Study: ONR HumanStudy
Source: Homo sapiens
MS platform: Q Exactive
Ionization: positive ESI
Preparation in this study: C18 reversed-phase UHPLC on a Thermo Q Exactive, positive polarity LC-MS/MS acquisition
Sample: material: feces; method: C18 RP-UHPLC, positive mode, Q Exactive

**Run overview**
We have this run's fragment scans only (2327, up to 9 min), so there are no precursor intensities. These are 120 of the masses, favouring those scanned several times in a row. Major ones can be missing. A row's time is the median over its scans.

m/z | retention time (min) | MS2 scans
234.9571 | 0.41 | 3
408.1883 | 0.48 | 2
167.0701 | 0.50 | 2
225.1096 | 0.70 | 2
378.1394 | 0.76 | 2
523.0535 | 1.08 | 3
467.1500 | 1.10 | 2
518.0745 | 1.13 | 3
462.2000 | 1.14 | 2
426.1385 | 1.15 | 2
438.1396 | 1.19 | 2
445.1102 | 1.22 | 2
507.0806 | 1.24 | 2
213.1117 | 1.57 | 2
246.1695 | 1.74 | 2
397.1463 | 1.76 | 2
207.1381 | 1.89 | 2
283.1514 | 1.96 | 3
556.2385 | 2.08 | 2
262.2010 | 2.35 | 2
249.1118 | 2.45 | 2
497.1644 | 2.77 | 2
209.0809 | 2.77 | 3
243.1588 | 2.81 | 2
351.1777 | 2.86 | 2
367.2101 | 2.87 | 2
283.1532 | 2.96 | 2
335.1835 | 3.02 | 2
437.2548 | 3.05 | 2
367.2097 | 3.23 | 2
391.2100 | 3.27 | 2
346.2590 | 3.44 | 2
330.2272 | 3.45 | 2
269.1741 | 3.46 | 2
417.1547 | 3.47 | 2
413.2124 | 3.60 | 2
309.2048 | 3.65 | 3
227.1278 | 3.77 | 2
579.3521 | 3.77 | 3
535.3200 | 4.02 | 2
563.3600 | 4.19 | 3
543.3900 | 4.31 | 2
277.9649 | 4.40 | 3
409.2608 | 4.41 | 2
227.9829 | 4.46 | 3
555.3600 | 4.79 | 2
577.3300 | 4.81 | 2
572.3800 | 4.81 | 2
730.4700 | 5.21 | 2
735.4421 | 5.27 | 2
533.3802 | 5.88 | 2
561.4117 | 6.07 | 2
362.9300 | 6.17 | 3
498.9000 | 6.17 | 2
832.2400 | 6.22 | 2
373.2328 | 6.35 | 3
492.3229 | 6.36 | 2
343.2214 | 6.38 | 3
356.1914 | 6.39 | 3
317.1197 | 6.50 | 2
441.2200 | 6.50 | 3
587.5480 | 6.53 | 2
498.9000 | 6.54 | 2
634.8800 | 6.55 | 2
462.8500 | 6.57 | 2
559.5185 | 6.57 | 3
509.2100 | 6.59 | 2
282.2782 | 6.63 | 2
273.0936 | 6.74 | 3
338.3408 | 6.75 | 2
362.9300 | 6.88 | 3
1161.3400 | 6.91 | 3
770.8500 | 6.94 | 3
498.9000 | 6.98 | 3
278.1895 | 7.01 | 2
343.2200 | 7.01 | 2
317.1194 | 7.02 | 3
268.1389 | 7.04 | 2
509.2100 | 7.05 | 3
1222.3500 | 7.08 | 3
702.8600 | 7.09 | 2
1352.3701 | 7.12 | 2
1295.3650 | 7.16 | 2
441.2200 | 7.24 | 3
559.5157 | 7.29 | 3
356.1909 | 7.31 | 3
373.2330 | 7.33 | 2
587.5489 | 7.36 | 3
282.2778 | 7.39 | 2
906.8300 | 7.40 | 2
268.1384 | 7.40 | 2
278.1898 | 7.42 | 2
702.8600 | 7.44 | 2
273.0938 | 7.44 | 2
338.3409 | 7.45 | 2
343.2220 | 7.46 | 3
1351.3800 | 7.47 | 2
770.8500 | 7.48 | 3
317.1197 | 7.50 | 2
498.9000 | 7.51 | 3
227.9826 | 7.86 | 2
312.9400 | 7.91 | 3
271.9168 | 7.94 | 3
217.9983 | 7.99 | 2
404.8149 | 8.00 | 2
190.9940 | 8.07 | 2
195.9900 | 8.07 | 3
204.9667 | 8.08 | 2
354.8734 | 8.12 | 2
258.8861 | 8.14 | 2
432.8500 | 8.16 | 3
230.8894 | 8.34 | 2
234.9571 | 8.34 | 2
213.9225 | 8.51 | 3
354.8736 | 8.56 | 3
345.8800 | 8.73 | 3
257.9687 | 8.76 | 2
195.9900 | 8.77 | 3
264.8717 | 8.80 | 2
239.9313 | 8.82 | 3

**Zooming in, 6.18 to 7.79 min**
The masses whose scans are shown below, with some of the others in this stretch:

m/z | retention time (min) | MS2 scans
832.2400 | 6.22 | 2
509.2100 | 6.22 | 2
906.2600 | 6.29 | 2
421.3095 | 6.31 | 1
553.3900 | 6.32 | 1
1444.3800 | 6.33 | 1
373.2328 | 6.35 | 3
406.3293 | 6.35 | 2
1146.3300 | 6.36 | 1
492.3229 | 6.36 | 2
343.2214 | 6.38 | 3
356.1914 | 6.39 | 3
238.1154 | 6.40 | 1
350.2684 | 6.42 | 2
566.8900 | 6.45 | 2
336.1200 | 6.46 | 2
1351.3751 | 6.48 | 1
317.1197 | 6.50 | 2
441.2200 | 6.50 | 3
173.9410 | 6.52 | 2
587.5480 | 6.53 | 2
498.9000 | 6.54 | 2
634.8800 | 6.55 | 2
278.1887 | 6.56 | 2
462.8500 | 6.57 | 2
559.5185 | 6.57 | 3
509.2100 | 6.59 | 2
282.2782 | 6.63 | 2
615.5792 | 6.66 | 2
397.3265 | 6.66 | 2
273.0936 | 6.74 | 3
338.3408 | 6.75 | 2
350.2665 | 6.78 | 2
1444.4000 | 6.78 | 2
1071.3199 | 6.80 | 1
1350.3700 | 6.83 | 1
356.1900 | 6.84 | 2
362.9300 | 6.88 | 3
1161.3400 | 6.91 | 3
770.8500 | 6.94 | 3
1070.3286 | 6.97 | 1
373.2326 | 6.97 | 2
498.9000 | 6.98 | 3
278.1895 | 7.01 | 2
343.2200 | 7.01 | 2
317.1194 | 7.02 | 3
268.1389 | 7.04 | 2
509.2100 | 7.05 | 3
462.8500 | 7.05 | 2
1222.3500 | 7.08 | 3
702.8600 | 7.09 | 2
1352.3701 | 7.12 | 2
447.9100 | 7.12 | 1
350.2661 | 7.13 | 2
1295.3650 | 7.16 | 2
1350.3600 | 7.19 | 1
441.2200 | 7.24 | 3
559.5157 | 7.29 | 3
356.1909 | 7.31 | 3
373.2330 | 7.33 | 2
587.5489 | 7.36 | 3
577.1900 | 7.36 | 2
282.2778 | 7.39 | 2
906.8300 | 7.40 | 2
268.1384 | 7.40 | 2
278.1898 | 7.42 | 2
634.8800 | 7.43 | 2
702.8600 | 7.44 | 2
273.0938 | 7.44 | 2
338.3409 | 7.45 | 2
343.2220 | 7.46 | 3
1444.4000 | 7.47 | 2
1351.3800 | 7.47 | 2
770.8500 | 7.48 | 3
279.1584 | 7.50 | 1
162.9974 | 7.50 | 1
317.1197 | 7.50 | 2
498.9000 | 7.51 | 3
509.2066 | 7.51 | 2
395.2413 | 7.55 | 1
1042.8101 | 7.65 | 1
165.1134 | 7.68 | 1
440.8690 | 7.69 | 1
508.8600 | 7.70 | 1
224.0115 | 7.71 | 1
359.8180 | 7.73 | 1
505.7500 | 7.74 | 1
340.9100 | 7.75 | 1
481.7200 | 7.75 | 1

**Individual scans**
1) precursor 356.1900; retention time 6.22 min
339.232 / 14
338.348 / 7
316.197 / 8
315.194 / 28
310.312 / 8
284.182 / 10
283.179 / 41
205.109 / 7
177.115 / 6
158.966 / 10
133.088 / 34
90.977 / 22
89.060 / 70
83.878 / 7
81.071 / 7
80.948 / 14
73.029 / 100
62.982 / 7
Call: Small ions: 89.060 C4H9O2+, 81.071 C6H9+, 73.029 C3H5O2+. Possible markers: 89.060 (polyethylene glycol unit).

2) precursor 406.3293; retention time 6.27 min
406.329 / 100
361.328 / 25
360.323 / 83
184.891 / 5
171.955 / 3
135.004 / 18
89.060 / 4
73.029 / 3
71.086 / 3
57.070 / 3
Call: Ion formula probably C23H45NNaO3+. This ion alone may not settle the call. Estimated probability 0.67.
Peaks: 406.329 = precursor | 360.323 = C22H43NNaO+ (loss of CH2O2)

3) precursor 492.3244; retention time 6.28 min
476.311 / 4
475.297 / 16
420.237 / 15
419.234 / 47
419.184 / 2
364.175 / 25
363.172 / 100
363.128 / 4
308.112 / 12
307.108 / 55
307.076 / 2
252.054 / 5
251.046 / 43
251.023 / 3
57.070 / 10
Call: Tentatively bis(2,4-ditert-butylphenyl) hydrogen phosphate, CC(C)(C)c1ccc(OP(=O)(O)Oc2ccc(C(C)(C)C)cc2C(C)(C)C)c(C(C)(C)C)c1 (C28H43O4P, [M+NH4]+). Estimated probability 0.64. Class: Organic phosphoric acids and derivatives.
Peaks: 475.297 = C28H44O4P+ (loss of NH3) | 419.234 = C24H36O4P+ (loss of C4H11N) | 363.172 = C20H28O4P+ | 307.108 = C16H20O4P+ | 251.046 = C12H12O4P+ | 57.070 = C4H9+
Possible structures for C28H43O4P [M+NH4]+ (probability): bis(2,4-ditert-butylphenyl) hydrogen phosphate, CC(C)(C)c1ccc(OP(=O)(O)Oc2ccc(C(C)(C)C)cc2C(C)(C)C)c(C(C)(C)C)c1, p=64% | bis(2,6-ditert-butylphenyl) hydrogen phosphate, CC(C)(C)c1cccc(C(C)(C)C)c1OP(=O)(O)Oc1c(C(C)(C)C)cccc1C(C)(C)C, p=4% | bis(3,5-ditert-butylphenyl) hydrogen phosphate, CC(C)(C)c1cc(OP(=O)(O)Oc2cc(C(C)(C)C)cc(C(C)(C)C)c2)cc(C(C)(C)C)c1, p=3% | other, p=29%

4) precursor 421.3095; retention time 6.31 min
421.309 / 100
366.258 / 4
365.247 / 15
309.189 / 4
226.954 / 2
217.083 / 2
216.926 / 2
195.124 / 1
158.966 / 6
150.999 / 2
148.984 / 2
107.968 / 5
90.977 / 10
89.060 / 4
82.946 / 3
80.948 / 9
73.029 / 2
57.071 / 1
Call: Mass differences fit C4H8 to 365.247. Small ions: 89.060 C4H9O2+, 73.029 C3H5O2+, 57.071 C4H9+. Possible markers: 89.060 (polyethylene glycol unit).

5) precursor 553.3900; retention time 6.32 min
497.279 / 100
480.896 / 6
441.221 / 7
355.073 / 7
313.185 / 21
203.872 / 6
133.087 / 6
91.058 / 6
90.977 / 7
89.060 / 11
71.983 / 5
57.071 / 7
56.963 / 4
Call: Ion formula probably C30H58NaO5S+. This scan alone may not settle the call. Some main peaks are unassigned, so the spectrum may be mixed.

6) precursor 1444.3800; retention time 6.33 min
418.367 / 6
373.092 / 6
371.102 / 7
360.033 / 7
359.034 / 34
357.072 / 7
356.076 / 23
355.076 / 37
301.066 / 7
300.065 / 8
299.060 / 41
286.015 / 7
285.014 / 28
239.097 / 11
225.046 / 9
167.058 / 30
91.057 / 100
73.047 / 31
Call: Likely siloxane background ion. Estimated probability 0.95.

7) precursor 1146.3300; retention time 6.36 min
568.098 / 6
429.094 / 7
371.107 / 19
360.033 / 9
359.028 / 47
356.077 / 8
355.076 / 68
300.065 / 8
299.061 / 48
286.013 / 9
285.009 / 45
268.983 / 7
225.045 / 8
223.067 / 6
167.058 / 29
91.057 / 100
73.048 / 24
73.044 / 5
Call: Likely siloxane background ion. Estimated probability 0.95.

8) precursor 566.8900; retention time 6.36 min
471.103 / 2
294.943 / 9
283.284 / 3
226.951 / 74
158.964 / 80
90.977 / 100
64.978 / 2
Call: Likely salt cluster ion. Estimated probability 0.80.

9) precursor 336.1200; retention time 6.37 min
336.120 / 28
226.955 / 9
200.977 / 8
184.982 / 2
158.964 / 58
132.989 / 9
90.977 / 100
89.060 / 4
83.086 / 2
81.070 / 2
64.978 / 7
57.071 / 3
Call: Ion formula C18H19NNaO4+; adduct and structure open. This ion alone may not settle the call. Some main peaks are unassigned, so the spectrum may be mixed.

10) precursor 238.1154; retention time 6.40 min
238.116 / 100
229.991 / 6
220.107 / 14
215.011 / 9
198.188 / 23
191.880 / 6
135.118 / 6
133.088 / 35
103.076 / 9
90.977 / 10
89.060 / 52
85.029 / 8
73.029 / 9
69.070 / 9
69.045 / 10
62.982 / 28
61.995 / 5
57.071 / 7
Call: Small ions: 103.076 C5H11O2+, 89.060 C4H9O2+, 85.029 C4H5O2+, 73.029 C3H5O2+, 69.070 C5H9+, 69.045 C3H5N2+, 57.071 C4H9+. Possible markers: 89.060 (polyethylene glycol unit).

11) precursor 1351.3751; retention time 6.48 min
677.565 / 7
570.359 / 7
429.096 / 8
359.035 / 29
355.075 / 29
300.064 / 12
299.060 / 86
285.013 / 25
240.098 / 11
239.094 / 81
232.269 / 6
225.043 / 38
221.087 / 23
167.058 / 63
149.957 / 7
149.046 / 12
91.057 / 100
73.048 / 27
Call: Likely siloxane background ion. Estimated probability 0.95.

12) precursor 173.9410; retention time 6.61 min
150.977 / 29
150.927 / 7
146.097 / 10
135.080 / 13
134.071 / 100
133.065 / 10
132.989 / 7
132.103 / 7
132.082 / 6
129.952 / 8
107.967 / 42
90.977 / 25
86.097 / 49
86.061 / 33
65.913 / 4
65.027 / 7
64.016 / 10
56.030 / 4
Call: No confident match or formula.

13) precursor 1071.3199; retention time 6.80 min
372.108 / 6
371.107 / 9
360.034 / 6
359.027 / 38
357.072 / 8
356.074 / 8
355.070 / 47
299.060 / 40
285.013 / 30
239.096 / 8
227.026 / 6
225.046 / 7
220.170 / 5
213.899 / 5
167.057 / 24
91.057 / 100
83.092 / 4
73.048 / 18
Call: Likely siloxane background ion. Estimated probability 0.95.

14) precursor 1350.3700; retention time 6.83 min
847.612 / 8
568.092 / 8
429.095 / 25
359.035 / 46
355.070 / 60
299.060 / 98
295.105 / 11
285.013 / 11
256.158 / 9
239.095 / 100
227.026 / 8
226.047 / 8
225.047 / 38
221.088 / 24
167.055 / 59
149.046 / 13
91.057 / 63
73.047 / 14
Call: Likely siloxane background ion. Estimated probability 0.95.

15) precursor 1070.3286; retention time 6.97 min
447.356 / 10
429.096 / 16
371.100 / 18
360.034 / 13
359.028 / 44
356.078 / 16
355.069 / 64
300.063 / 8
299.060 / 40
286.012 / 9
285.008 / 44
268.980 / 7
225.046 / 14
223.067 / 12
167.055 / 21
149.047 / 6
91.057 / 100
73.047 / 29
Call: Likely siloxane background ion. Estimated probability 0.95.

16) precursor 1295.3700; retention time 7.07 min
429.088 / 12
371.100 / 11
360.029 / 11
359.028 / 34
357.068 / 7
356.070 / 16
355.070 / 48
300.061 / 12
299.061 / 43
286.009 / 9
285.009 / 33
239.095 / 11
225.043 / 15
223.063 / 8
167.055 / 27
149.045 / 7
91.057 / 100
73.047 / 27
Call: Likely siloxane background ion. Estimated probability 0.95.

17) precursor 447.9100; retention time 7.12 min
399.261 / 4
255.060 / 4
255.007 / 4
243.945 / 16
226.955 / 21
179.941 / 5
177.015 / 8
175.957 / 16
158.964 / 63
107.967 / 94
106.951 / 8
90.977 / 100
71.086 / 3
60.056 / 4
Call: Likely inorganic or metal-containing ion. Estimated probability 0.80.

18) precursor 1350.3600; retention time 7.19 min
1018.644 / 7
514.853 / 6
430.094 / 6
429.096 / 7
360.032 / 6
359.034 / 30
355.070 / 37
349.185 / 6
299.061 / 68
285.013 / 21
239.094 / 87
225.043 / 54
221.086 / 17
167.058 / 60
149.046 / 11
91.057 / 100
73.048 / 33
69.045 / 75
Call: Likely siloxane background ion. This scan alone may not settle the call. Estimated probability 0.93.

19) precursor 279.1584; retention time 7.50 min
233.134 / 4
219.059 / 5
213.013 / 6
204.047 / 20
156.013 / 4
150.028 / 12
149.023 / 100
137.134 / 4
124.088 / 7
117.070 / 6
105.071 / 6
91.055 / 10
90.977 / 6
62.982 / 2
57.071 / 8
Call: [M+H]+ of C16H22O4; a weak lead is Dibutyl phthalate, CCCCOC(=O)c1ccccc1C(=O)OCCCC or something close to it. Estimated probability 0.59. Class: Benzene and substituted derivatives.
Peaks: 149.023 = C8H5O3+ | 117.070 = C9H9+ | 105.071 = C8H9+ | 91.055 = C7H7+ | 57.071 = C4H9+

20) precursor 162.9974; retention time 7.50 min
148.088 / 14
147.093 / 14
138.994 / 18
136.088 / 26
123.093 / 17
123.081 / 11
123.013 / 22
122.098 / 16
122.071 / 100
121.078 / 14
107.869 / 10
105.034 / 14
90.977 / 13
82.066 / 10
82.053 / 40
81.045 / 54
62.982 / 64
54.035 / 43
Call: No confident match or formula.

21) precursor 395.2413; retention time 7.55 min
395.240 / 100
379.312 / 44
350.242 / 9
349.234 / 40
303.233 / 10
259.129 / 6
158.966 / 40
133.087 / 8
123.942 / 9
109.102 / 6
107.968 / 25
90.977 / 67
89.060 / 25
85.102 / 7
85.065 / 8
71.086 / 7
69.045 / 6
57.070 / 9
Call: Ion formula probably C20H36NaO6+.

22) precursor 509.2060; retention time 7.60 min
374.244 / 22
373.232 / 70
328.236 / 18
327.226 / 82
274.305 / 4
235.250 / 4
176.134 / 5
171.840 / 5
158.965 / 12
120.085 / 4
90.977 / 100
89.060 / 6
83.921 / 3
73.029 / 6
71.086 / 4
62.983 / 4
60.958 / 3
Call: Small ions: 89.060 C4H9O2+, 73.029 C3H5O2+.

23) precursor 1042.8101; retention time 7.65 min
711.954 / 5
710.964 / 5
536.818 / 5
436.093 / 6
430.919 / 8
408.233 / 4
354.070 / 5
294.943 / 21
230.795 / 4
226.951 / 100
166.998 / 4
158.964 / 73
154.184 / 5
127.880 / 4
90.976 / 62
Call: Reads as salt cluster ion (C15H11O26F6Na14+). Estimated probability 0.90.

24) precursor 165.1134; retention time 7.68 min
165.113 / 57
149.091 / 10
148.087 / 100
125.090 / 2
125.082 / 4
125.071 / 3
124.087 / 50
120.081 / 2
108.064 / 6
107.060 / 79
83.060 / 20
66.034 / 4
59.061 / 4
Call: Ion formula C8H13N4+; adduct and structure open. Estimated probability 1.00.
Peaks: 165.113 = precursor | 148.087 = C8H10N3+ (loss of NH3) | 124.087 = C6H10N3+ (loss of C2H3N) | 107.060 = C6H7N2+ (loss of C2H6N2) | 83.060 = C4H7N2+ (loss of C4H6N2) | 66.034 = C4H4N+ (loss of C4H9N3) | 59.061 = C2H7N2+

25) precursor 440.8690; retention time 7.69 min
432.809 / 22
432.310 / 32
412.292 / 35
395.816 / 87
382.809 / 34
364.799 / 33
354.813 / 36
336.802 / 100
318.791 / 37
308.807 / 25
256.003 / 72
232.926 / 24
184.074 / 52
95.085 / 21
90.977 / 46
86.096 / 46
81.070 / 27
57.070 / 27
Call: Small ions: 86.096 C5H12N+, 81.070 C6H9+, 57.070 C4H9+.

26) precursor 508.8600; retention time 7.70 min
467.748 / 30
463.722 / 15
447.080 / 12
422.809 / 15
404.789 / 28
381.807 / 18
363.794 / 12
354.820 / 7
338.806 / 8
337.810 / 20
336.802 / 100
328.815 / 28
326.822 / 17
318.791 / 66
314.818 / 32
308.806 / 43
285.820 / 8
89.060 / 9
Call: Likely inorganic or metal-containing ion. Estimated probability 0.80.

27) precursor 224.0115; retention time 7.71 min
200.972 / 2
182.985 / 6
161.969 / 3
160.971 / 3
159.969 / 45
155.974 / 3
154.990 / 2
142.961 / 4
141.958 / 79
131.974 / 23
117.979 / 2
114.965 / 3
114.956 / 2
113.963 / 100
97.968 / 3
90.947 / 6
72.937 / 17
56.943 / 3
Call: Likely inorganic or metal-containing ion. Estimated probability 0.80.

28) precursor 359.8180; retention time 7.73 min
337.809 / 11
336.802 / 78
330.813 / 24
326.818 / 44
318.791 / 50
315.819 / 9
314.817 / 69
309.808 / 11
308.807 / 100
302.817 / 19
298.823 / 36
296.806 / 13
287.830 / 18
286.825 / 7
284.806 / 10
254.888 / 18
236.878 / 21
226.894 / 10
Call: Likely inorganic or metal-containing ion. Estimated probability 0.80.

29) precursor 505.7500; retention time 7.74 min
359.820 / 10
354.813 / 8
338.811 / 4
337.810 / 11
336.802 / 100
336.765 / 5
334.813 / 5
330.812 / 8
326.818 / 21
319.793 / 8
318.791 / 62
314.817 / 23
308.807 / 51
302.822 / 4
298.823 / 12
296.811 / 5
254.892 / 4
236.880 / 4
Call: Likely inorganic or metal-containing ion. Estimated probability 0.80.

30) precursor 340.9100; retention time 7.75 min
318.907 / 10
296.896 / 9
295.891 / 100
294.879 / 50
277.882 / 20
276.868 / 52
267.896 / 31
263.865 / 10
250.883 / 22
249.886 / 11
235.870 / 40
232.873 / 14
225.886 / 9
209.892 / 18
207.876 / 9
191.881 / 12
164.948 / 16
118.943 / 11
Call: Likely inorganic or metal-containing ion. Estimated probability 0.80.

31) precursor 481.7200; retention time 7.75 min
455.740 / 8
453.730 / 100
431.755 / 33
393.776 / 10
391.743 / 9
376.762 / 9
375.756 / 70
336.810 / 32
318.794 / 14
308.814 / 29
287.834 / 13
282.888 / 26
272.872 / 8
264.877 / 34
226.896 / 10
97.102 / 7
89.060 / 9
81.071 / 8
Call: Small ions: 97.102 C7H13+, 89.060 C4H9O2+, 81.071 C6H9+.

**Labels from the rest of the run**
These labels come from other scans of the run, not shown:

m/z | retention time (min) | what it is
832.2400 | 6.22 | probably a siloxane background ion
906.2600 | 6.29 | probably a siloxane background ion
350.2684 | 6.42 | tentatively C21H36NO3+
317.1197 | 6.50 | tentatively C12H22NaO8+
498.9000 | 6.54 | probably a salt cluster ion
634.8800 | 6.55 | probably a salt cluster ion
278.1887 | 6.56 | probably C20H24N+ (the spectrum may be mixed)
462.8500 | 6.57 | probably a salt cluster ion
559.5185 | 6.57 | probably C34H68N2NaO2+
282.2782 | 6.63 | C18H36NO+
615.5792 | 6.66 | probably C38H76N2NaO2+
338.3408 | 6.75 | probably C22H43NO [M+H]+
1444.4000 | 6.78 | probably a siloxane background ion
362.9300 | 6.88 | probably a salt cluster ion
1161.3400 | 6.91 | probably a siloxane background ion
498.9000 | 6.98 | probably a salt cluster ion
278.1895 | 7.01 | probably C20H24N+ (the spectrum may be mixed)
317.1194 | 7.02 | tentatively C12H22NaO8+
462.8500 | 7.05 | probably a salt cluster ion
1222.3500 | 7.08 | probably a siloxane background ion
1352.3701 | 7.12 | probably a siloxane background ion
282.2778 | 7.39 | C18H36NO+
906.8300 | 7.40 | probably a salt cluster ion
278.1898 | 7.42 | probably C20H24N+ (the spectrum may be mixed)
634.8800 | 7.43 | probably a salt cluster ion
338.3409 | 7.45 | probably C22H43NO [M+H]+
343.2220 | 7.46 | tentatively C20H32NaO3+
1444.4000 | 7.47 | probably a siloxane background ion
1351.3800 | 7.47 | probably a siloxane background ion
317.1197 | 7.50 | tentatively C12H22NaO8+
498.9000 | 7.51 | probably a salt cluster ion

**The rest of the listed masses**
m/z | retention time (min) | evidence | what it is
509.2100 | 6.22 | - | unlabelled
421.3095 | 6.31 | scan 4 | unlabelled
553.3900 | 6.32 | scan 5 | tentatively C30H58NaO5S+ (the spectrum may be mixed)
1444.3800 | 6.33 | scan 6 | probably a siloxane background ion
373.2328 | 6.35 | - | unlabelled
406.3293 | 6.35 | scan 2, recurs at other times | tentatively C23H45NNaO3+ (perhaps background, or a peak's tail)
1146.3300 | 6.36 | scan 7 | probably a siloxane background ion
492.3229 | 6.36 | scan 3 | tentatively bis(2,4-ditert-butylphenyl) hydrogen phosphate, C28H43O4P [M+NH4]+, usually a lab contaminant
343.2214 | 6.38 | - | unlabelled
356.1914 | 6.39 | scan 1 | unlabelled
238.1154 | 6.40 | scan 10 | unlabelled
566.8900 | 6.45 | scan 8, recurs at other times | probably a salt cluster ion (perhaps background, or a peak's tail)
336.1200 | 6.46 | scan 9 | probably C18H19NNaO4+ (the spectrum may be mixed)
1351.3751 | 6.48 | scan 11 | probably a siloxane background ion
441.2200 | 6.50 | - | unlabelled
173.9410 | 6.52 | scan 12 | unlabelled
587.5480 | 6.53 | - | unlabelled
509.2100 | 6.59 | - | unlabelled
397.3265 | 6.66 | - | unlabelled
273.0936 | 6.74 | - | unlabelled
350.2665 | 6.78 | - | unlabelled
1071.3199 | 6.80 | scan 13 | probably a siloxane background ion
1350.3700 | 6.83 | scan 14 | probably a siloxane background ion
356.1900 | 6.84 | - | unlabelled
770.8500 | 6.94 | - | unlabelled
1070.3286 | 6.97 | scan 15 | probably a siloxane background ion
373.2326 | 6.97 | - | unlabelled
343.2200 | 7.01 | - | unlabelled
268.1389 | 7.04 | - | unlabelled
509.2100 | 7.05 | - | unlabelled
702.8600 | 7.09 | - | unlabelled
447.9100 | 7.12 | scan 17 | probably an inorganic or metal-containing ion
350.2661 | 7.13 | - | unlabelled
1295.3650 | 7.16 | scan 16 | probably a siloxane background ion
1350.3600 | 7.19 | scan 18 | probably a siloxane background ion
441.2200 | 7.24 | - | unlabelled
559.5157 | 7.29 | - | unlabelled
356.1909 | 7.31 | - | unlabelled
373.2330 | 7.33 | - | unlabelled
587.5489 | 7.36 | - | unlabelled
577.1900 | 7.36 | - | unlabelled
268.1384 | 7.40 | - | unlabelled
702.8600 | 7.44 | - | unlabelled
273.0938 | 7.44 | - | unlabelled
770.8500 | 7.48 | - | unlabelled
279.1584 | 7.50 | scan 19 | tentatively Dibutyl phthalate or an isomer, C16H22O4 [M+H]+, usually a lab contaminant
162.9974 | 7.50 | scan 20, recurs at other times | unlabelled (perhaps background, or a peak's tail)
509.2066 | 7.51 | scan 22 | unlabelled
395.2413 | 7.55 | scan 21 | tentatively C20H36NaO6+
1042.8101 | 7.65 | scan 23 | probably a salt cluster ion
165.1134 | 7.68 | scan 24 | C8H13N4+
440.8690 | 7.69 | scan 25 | unlabelled
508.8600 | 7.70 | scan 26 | probably an inorganic or metal-containing ion
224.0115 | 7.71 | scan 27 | probably an inorganic or metal-containing ion
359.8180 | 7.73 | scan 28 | probably an inorganic or metal-containing ion
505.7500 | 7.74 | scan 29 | probably an inorganic or metal-containing ion
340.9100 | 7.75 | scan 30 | probably an inorganic or metal-containing ion
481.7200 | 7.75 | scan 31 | unlabelled